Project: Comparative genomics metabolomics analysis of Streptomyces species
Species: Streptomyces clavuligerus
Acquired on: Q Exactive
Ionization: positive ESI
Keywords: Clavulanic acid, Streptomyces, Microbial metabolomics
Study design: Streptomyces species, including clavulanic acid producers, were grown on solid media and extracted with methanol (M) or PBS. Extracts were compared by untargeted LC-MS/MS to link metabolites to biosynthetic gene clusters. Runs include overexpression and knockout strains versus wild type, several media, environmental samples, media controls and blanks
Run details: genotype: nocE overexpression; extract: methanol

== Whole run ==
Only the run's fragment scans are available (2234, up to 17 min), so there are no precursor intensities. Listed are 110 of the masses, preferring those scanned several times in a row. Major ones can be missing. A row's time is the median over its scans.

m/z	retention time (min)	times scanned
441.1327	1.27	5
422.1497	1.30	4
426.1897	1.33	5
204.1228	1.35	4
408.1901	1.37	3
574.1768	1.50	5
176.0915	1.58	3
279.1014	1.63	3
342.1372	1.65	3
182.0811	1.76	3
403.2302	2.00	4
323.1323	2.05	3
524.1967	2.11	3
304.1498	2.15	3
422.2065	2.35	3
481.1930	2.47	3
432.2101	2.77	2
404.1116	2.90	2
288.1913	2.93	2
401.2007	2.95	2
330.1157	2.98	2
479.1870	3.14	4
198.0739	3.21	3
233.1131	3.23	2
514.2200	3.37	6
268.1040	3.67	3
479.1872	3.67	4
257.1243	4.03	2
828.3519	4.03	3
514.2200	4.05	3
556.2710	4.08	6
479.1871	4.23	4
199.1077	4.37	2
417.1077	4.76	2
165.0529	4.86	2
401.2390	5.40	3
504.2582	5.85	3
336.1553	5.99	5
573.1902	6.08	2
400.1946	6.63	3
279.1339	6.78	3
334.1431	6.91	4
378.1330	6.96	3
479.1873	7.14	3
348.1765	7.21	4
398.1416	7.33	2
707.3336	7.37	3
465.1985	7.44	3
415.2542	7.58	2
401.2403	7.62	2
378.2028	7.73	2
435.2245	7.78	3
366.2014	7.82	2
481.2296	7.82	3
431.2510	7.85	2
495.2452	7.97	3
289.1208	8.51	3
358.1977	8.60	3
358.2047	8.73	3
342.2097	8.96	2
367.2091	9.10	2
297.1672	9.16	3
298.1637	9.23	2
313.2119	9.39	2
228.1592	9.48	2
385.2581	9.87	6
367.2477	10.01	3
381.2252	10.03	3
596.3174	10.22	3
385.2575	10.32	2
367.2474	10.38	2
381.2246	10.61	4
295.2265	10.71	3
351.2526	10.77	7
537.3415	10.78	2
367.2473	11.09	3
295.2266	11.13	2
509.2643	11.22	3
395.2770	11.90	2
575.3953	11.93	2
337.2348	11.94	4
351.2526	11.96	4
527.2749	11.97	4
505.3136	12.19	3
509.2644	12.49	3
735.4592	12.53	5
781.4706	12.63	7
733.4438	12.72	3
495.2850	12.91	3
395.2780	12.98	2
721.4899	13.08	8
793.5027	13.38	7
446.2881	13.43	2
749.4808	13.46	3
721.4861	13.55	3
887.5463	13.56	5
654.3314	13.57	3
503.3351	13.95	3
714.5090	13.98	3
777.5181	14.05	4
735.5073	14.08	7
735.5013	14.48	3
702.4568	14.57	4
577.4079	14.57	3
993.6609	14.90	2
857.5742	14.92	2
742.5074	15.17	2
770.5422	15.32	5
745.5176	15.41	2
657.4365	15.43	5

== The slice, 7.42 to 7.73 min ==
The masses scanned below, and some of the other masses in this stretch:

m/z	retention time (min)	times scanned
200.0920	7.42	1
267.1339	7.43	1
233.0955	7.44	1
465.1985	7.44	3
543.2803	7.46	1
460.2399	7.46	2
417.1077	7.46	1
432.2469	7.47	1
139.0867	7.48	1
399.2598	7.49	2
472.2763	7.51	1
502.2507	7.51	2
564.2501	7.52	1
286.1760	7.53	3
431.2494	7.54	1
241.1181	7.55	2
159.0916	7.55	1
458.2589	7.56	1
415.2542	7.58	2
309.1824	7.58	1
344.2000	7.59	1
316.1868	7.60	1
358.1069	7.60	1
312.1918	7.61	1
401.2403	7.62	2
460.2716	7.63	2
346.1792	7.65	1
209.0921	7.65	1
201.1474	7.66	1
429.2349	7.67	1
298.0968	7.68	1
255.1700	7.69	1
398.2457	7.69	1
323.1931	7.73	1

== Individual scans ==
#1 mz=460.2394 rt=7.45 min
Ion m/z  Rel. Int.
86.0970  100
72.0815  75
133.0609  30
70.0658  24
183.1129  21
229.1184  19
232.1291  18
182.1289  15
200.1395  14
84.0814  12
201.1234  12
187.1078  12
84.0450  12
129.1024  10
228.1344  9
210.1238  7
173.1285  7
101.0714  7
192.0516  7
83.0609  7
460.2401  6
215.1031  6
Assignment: Likely formula C19H33N5O8 ([M+H]+, ion C19H34N5O8+). Confidence 0.80.
Peak formulas, by exact mass: 70.0658 = C4H8N+; 72.0815 = C4H10N+; 83.0609 = C4H7N2+; 84.0450 = C4H6NO+; 84.0814 = C5H10N+; 86.0970 = C5H12N+; 101.0714 = C4H9N2O+; 129.1024 = C6H13N2O+; 133.0609 = C4H9N2O3+; 173.1285 = C8H17N2O2+; 182.1289 = C9H16N3O+; 183.1129 = C9H15N2O2+; 187.1078 = C8H15N2O3+; 192.0516 = C7H6N5O2+; 200.1395 = C9H18N3O2+; 201.1234 = C9H17N2O3+; 210.1238 = C10H16N3O2+; 215.1031 = C9H15N2O4+; 228.1344 = C10H18N3O3+; 229.1184 = C10H17N2O4+; 232.1291 = C9H18N3O4+; 460.2401 = precursor

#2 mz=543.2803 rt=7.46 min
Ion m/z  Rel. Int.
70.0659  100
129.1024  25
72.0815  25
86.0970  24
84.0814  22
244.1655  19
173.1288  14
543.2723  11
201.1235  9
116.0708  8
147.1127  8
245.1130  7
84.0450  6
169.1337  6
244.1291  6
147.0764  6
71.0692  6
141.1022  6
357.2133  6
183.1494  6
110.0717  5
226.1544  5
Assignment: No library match. Formula: undetermined. Fragments with one fitting formula: 173.1288 C8H17N2O2+, 169.1337 C9H17N2O+, 147.1127 C6H15N2O2+, 147.0764 C5H11N2O3+, 141.1022 C7H13N2O+, 129.1024 C6H13N2O+, 116.0708 C5H10NO2+, 110.0717 C5H8N3+, 86.0970 C5H12N+, 84.0814 C5H10N+, 84.0450 C4H6NO+, 72.0815 C4H10N+, 70.0659 C4H8N+.

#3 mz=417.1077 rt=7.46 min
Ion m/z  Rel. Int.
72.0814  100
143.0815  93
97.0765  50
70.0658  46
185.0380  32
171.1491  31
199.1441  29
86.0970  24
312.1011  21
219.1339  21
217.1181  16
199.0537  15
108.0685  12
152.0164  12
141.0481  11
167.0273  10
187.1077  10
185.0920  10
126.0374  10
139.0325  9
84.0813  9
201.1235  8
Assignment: Tentatively O-Carbamoyl-deacetylcephalosporin C, NC(=O)OCC1=C(C(=O)O)N2C(=O)C(NC(=O)CCCC(N)C(=O)O)C2SC1 or a related isomer (C15H20N4O8S, [M+H]+). Confidence 0.52. Likely class: Lactams.
Peak formulas, by exact mass: 70.0658 = C4H8N+; 72.0814 = C4H10N+; 84.0813 = C5H10N+; 86.0970 = C5H12N+; 97.0765 = C5H9N2+; 108.0685 = C6H8N2+•; 126.0374 = C6H8NS+; 139.0325 = C6H7N2S+; 141.0481 = C6H9N2S+; 143.0815 = C6H11N2O2+; 152.0164 = C7H6NOS+; 167.0273 = C7H7N2OS+; 185.0920 = C8H13N2O3+; 187.1077 = C8H15N2O3+; 199.0537 = C8H11N2O2S+; 201.1235 = C9H17N2O3+; 217.1181 = C9H17N2O4+; 312.1011 = C13H18N3O4S+
Structure candidates for C15H20N4O8S [M+H]+, most likely first: 41% O-Carbamoyl-deacetylcephalosporin C, NC(=O)OCC1=C(C(=O)O)N2C(=O)C(NC(=O)CCCC(N)C(=O)O)C2SC1; 59% not listed

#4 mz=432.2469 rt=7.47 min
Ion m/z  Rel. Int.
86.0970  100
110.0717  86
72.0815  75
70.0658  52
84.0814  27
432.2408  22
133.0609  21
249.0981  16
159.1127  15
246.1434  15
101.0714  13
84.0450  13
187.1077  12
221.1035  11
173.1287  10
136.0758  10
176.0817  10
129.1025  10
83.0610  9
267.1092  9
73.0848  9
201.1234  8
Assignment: Best ion formula, uncertain: C18H34N5O7+. This scan alone may not settle the call. Confidence 0.60.
Peak formulas, by exact mass: 70.0658 = C4H8N+; 72.0815 = C4H10N+; 83.0610 = C4H7N2+; 84.0450 = C4H6NO+; 84.0814 = C5H10N+; 86.0970 = C5H12N+; 101.0714 = C4H9N2O+; 110.0717 = C5H8N3+; 129.1025 = C6H13N2O+; 133.0609 = C4H9N2O3+; 136.0758 = C8H10NO+; 159.1127 = C7H15N2O2+; 173.1287 = C8H17N2O2+; 176.0817 = C9H10N3O+; 187.1077 = C8H15N2O3+; 201.1234 = C9H17N2O3+; 221.1035 = C10H13N4O2+; 249.0981 = C10H17O7+; 432.2408 = precursor

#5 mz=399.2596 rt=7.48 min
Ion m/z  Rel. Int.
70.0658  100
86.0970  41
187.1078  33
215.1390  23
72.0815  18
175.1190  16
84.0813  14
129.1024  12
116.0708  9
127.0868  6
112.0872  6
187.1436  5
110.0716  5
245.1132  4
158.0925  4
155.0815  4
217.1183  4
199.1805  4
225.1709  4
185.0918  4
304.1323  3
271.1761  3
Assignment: Likely formula C19H34N4O5 ([M+H]+, ion C19H35N4O5+). Confidence 0.84.
Peak formulas, by exact mass: 70.0658 = C4H8N+; 72.0815 = C4H10N+; 84.0813 = C5H10N+; 86.0970 = C5H12N+; 110.0716 = C5H8N3+; 112.0872 = C5H10N3+; 116.0708 = C5H10NO2+; 127.0868 = C6H11N2O+; 129.1024 = C6H13N2O+; 155.0815 = C7H11N2O2+; 158.0925 = C6H12N3O2+; 175.1190 = C6H15N4O2+; 187.1078 = C8H15N2O3+; 187.1436 = C9H19N2O2+; 215.1390 = C10H19N2O3+; 245.1132 = C10H17N2O5+

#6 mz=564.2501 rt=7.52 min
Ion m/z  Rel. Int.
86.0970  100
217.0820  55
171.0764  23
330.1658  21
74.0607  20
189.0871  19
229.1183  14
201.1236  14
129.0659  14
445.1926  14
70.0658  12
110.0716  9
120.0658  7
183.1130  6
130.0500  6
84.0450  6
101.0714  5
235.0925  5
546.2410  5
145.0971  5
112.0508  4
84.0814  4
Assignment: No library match. Formula: undetermined. Fragments with one fitting formula: 171.0764 C7H11N2O3+, 130.0500 C5H8NO3+, 129.0659 C5H9N2O2+, 120.0658 C4H10NO3+, 110.0716 C5H8N3+, 101.0714 C4H9N2O+, 86.0970 C5H12N+, 84.0450 C4H6NO+, 74.0607 C3H8NO+, 70.0658 C4H8N+.

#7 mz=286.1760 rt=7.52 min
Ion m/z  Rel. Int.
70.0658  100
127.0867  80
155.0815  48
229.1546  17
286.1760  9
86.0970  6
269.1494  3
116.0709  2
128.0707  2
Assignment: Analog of diprotin A (CCC(C)C(N)C(=O)N1CCCC1C(=O)NC(C(=O)O)C(C)CC); mass difference -56.0626, -C4H8. That gives C13H23N3O4 ([M+H]+). Treat the relationship as a lead only.
Peak formulas, by exact mass: 70.0658 = C4H8N+; 86.0970 = C5H12N+; 116.0709 = C5H10NO2+; 127.0867 = C6H11N2O+; 155.0815 = C7H11N2O2+; 229.1546 = C11H21N2O3+ (C2H3NO lost); 286.1760 = precursor

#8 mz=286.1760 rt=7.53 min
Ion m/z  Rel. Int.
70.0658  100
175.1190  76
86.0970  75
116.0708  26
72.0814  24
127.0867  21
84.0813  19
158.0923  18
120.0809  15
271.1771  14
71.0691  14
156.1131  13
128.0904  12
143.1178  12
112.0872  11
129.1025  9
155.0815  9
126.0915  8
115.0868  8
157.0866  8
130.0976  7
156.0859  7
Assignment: Likely formula C13H23N3O4 ([M+H]+, ion C13H24N3O4+). Confidence 0.97.
Peak formulas, by exact mass: 70.0658 = C4H8N+; 72.0814 = C4H10N+; 84.0813 = C5H10N+; 86.0970 = C5H12N+; 112.0872 = C5H10N3+; 115.0868 = C5H11N2O+; 116.0708 = C5H10NO2+; 120.0809 = C8H10N+; 126.0915 = C7H12NO+; 127.0867 = C6H11N2O+; 129.1025 = C6H13N2O+; 130.0976 = C5H12N3O+; 143.1178 = C7H15N2O+; 155.0815 = C7H11N2O2+; 156.1131 = C7H14N3O+; 157.0866 = C8H13O3+; 158.0923 = C6H12N3O2+

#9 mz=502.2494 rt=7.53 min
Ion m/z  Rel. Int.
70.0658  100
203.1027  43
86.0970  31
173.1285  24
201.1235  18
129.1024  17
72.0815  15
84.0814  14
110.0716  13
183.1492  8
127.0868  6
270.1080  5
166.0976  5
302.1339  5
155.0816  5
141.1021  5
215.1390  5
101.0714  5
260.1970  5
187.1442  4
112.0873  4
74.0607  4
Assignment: Best ion formula, uncertain: C21H36N5O9+. Confidence 0.77.
Peak formulas, by exact mass: 70.0658 = C4H8N+; 72.0815 = C4H10N+; 74.0607 = C3H8NO+; 84.0814 = C5H10N+; 86.0970 = C5H12N+; 101.0714 = C4H9N2O+; 110.0716 = C5H8N3+; 112.0873 = C5H10N3+; 127.0868 = C6H11N2O+; 129.1024 = C6H13N2O+; 141.1021 = C7H13N2O+; 155.0816 = C7H11N2O2+; 166.0976 = C8H12N3O+; 173.1285 = C8H17N2O2+; 183.1492 = C10H19N2O+; 187.1442 = C9H19N2O2+; 201.1235 = C9H17N2O3+; 203.1027 = C8H15N2O4+; 215.1390 = C10H19N2O3+; 260.1970 = C12H26N3O3+; 270.1080 = C11H16N3O5+

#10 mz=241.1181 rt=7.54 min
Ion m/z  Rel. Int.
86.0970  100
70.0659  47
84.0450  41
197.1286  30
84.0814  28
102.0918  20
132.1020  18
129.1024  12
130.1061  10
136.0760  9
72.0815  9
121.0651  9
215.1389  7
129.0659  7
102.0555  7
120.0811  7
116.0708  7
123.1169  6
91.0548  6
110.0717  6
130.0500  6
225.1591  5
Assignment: Best ion formula, uncertain: C11H17N2O4+. Confidence 0.78.
Peak formulas, by exact mass: 70.0659 = C4H8N+; 72.0815 = C4H10N+; 84.0450 = C4H6NO+; 84.0814 = C5H10N+; 86.0970 = C5H12N+; 91.0548 = C7H7+; 102.0555 = C4H8NO2+; 102.0918 = C5H12NO+; 116.0708 = C5H10NO2+; 120.0811 = C8H10N+; 121.0651 = C8H9O+; 123.1169 = C9H15+; 129.0659 = C5H9N2O2+; 129.1024 = C6H13N2O+; 130.0500 = C5H8NO3+; 132.1020 = C6H14NO2+; 136.0760 = C8H10NO+; 197.1286 = C10H17N2O2+ (CO2 lost)

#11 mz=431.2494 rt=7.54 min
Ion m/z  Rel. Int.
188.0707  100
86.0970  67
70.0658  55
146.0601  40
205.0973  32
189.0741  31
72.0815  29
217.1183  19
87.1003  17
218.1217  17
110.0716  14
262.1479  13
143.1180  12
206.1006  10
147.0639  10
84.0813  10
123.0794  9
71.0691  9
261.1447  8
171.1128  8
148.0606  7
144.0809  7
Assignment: Tentatively CCC(C)C(N)C(=O)NC(C)C(=O)NC(C(=O)NC(CCC(=O)O)C(=O)O)C(C)C or a related isomer (C19H34N4O7, [M+H]+). This scan alone may not settle the call. Confidence 0.50.
Peak formulas, by exact mass: 70.0658 = C4H8N+; 72.0815 = C4H10N+; 84.0813 = C5H10N+; 86.0970 = C5H12N+; 110.0716 = C5H8N3+; 143.1180 = C7H15N2O+; 144.0809 = C10H10N+; 146.0601 = C9H8NO+; 148.0606 = C5H10NO4+; 171.1128 = C8H15N2O2+; 188.0707 = C11H10NO2+; 205.0973 = C11H13N2O2+; 217.1183 = C9H17N2O4+; 261.1447 = C11H21N2O5+

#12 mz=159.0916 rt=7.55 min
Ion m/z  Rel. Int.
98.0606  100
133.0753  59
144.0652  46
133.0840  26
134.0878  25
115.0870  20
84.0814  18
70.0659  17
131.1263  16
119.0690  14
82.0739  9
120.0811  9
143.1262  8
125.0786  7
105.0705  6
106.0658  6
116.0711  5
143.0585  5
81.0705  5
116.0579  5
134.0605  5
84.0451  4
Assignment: The ion is C10H11N2+. This scan alone may not settle the call. Some main peaks are unassigned, so the spectrum may be mixed.

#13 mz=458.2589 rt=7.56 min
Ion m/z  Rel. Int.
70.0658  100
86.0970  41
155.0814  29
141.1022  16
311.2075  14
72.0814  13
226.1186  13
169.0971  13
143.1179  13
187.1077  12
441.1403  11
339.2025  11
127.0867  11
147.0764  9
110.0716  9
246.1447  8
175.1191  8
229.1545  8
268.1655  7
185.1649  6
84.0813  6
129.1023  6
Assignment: Best ion formula, uncertain: C20H36N5O7+. This scan alone may not settle the call. Confidence 0.64.
Peak formulas, by exact mass: 70.0658 = C4H8N+; 72.0814 = C4H10N+; 84.0813 = C5H10N+; 86.0970 = C5H12N+; 110.0716 = C5H8N3+; 127.0867 = C6H11N2O+; 129.1023 = C6H13N2O+; 141.1022 = C7H13N2O+; 143.1179 = C7H15N2O+; 147.0764 = C5H11N2O3+; 155.0814 = C7H11N2O2+; 169.0971 = C8H13N2O2+; 175.1191 = C6H15N4O2+; 185.1649 = C10H21N2O+; 187.1077 = C8H15N2O3+; 226.1186 = C10H16N3O3+; 229.1545 = C11H21N2O3+; 246.1447 = C10H20N3O4+; 268.1655 = C13H22N3O3+; 339.2025 = C16H27N4O4+

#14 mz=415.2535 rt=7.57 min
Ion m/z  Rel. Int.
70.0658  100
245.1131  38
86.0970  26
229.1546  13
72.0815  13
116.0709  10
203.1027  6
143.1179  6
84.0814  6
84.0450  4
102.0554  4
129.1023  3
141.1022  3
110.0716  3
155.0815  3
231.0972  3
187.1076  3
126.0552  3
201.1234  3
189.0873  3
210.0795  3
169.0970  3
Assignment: Likely formula C19H34N4O6 ([M+H]+, ion C19H35N4O6+). Confidence 0.77.
Peak formulas, by exact mass: 70.0658 = C4H8N+; 72.0815 = C4H10N+; 84.0450 = C4H6NO+; 84.0814 = C5H10N+; 86.0970 = C5H12N+; 116.0709 = C5H10NO2+; 143.1179 = C7H15N2O+; 203.1027 = C8H15N2O4+; 229.1546 = C11H21N2O3+; 245.1131 = C10H17N2O5+

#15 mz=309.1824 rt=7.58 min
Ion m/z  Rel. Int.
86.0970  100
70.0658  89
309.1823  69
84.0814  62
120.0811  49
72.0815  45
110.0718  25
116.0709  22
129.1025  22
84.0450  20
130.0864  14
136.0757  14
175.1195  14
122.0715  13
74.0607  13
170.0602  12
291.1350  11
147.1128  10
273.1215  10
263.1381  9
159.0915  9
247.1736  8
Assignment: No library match. Formula: undetermined. Fragments with one fitting formula: 159.0915 C10H11N2+, 147.1128 C6H15N2O2+, 136.0757 C8H10NO+, 130.0864 C6H12NO2+, 129.1025 C6H13N2O+, 122.0715 C6H8N3+, 120.0811 C8H10N+, 116.0709 C5H10NO2+, 110.0718 C5H8N3+, 86.0970 C5H12N+, 84.0814 C5H10N+, 84.0450 C4H6NO+, 74.0607 C3H8NO+, 72.0815 C4H10N+, 70.0658 C4H8N+.

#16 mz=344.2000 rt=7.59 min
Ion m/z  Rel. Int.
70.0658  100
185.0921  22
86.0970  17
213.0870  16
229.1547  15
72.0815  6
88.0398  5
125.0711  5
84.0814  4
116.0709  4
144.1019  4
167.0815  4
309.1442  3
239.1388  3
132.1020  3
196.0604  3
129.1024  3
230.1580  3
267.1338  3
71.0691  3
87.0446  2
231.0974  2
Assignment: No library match. Tentative formulas, best first: C16H30N3O3S+, score 0.42. Fragments with one fitting formula: 88.0398 C3H6NO2+, 86.0970 C5H12N+, 72.0815 C4H10N+, 70.0658 C4H8N+.

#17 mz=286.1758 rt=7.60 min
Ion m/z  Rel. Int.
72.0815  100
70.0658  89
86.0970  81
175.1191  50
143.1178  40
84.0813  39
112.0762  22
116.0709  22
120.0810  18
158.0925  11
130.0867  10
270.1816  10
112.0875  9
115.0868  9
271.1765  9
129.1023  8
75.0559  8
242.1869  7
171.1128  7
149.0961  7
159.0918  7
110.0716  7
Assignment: Likely formula C13H23N3O4 ([M+H]+, ion C13H24N3O4+). Confidence 0.93.
Peak formulas, by exact mass: 70.0658 = C4H8N+; 72.0815 = C4H10N+; 75.0559 = C2H7N2O+; 84.0813 = C5H10N+; 86.0970 = C5H12N+; 110.0716 = C5H8N3+; 112.0762 = C6H10NO+; 112.0875 = C5H10N3+; 115.0868 = C5H11N2O+; 116.0709 = C5H10NO2+; 120.0810 = C8H10N+; 129.1023 = C6H13N2O+; 130.0867 = C6H12NO2+; 143.1178 = C7H15N2O+; 149.0961 = C10H13O+; 158.0925 = C6H12N3O2+; 159.0918 = C10H11N2+; 171.1128 = C8H15N2O2+; 242.1869 = C12H24N3O2+ (CO2 lost)

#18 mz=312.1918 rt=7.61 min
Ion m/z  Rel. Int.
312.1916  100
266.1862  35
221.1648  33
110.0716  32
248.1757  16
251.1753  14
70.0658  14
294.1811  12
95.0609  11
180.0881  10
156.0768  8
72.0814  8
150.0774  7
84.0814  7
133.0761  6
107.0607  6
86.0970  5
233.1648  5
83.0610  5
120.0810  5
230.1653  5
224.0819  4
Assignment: Likely formula C15H25N3O4 ([M+H]+, ion C15H26N3O4+). Confidence 0.93.
Peak formulas, by exact mass: 70.0658 = C4H8N+; 72.0814 = C4H10N+; 83.0610 = C4H7N2+; 84.0814 = C5H10N+; 86.0970 = C5H12N+; 95.0609 = C5H7N2+; 107.0607 = C6H7N2+; 110.0716 = C5H8N3+; 120.0810 = C8H10N+; 133.0761 = C8H9N2+; 156.0768 = C6H10N3O2+; 221.1648 = C13H21N2O+ (C2H5NO3 lost); 230.1653 = C14H20N3+; 233.1648 = C14H21N2O+ (CH5NO3 lost); 248.1757 = C14H22N3O+ (CH2O2 + H2O lost); 251.1753 = C14H23N2O2+ (CH3NO2 lost); 266.1862 = C14H24N3O2+ (CH2O2 lost); 294.1811 = C15H24N3O3+ (H2O lost); 312.1916 = precursor
Structure candidates for C15H25N3O4 [M+H]+, most likely first: 19% CCCCCC1OC(O)CC1n1cnc(CC(N)C(=O)O)c1; 81% not listed

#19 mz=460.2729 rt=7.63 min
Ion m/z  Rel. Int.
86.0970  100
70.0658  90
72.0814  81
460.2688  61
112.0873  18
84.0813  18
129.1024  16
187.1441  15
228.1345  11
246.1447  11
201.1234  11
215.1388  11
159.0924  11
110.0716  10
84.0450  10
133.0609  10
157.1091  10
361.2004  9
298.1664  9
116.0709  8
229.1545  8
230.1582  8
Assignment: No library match. Formula: undetermined. Fragments with one fitting formula: 159.0924 C10H11N2+, 129.1024 C6H13N2O+, 116.0709 C5H10NO2+, 112.0873 C5H10N3+, 110.0716 C5H8N3+, 86.0970 C5H12N+, 84.0813 C5H10N+, 84.0450 C4H6NO+, 72.0814 C4H10N+, 70.0658 C4H8N+.

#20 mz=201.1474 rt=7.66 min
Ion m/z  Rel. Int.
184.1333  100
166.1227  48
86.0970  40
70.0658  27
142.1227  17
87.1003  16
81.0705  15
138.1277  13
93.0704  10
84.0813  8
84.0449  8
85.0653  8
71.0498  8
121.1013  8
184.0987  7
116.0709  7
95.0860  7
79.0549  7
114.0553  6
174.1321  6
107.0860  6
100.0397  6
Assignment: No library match. Formula: undetermined. Fragments with one fitting formula: 142.1227 C8H16NO+, 138.1277 C9H16N+, 95.0860 C7H11+, 85.0653 C5H9O+, 81.0705 C6H9+, 71.0498 C4H7O+.

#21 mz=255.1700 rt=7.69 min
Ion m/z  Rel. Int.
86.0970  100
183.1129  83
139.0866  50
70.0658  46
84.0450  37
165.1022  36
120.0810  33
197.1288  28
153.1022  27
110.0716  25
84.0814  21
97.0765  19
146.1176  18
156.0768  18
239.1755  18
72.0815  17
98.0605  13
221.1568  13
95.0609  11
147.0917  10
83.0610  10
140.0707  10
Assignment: Best ion formula, uncertain: C13H23N2O3+. This ion alone may not settle the call. Confidence 0.88.
Peak formulas, by exact mass: 70.0658 = C4H8N+; 72.0815 = C4H10N+; 83.0610 = C4H7N2+; 84.0450 = C4H6NO+; 84.0814 = C5H10N+; 86.0970 = C5H12N+; 95.0609 = C5H7N2+; 97.0765 = C5H9N2+; 98.0605 = C5H8NO+; 120.0810 = C8H10N+; 139.0866 = C7H11N2O+; 140.0707 = C7H10NO2+; 146.1176 = C7H16NO2+; 153.1022 = C8H13N2O+; 165.1022 = C9H13N2O+ (C4H10O2 lost); 183.1129 = C9H15N2O2+ (C4H8O lost); 197.1288 = C10H17N2O2+ (C3H6O lost)

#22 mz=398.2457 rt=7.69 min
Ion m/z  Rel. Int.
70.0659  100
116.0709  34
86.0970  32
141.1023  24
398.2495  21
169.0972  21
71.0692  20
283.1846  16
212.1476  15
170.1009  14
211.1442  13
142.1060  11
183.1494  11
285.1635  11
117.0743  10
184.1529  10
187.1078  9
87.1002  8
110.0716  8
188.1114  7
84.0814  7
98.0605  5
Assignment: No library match. Formula: undetermined. Fragments with one fitting formula: 169.0972 C8H13N2O2+, 141.1023 C7H13N2O+, 116.0709 C5H10NO2+, 110.0716 C5H8N3+, 98.0605 C5H8NO+, 86.0970 C5H12N+, 84.0814 C5H10N+, 70.0659 C4H8N+.

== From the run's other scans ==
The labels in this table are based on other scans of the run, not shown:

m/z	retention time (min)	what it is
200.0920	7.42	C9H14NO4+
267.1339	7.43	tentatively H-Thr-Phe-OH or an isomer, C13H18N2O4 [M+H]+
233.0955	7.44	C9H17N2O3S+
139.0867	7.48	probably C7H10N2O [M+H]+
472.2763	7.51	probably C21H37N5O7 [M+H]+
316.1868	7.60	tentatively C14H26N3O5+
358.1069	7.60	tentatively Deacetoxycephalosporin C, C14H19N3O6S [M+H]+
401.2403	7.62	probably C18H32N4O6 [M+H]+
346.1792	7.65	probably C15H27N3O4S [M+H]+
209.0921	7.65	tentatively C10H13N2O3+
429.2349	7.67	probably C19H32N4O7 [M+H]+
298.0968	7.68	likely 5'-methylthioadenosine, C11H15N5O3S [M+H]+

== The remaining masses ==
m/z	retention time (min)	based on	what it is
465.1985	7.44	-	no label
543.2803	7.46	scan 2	no label
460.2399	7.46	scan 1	probably C19H33N5O8 [M+H]+
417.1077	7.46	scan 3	tentatively O-Carbamoyl-deacetylcephalosporin C or an isomer, C15H20N4O8S [M+H]+
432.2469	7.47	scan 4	tentatively C18H34N5O7+
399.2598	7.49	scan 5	probably C19H34N4O5 [M+H]+
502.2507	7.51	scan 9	tentatively C21H36N5O9+
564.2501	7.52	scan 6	no label
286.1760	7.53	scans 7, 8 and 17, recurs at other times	probably C13H23N3O4 [M+H]+ (perhaps background, or a peak's tail)
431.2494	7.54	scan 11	tentatively CCC(C)C(N)C(=O)NC(C)C(=O)NC(C(=O)NC(CCC(=O)O)C(=O)O)C(C)C or an isomer, C19H34N4O7 [M+H]+
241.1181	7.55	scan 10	tentatively C11H17N2O4+
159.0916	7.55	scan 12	probably C10H11N2+ (the spectrum may be mixed)
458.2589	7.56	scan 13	tentatively C20H36N5O7+
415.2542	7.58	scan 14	probably C19H34N4O6 [M+H]+
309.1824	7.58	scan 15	no label
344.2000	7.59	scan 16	no label
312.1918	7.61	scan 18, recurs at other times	probably C15H25N3O4 [M+H]+ (perhaps background, or a peak's tail)
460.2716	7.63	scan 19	no label
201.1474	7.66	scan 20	no label
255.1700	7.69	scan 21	tentatively C13H23N2O3+
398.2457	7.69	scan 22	no label
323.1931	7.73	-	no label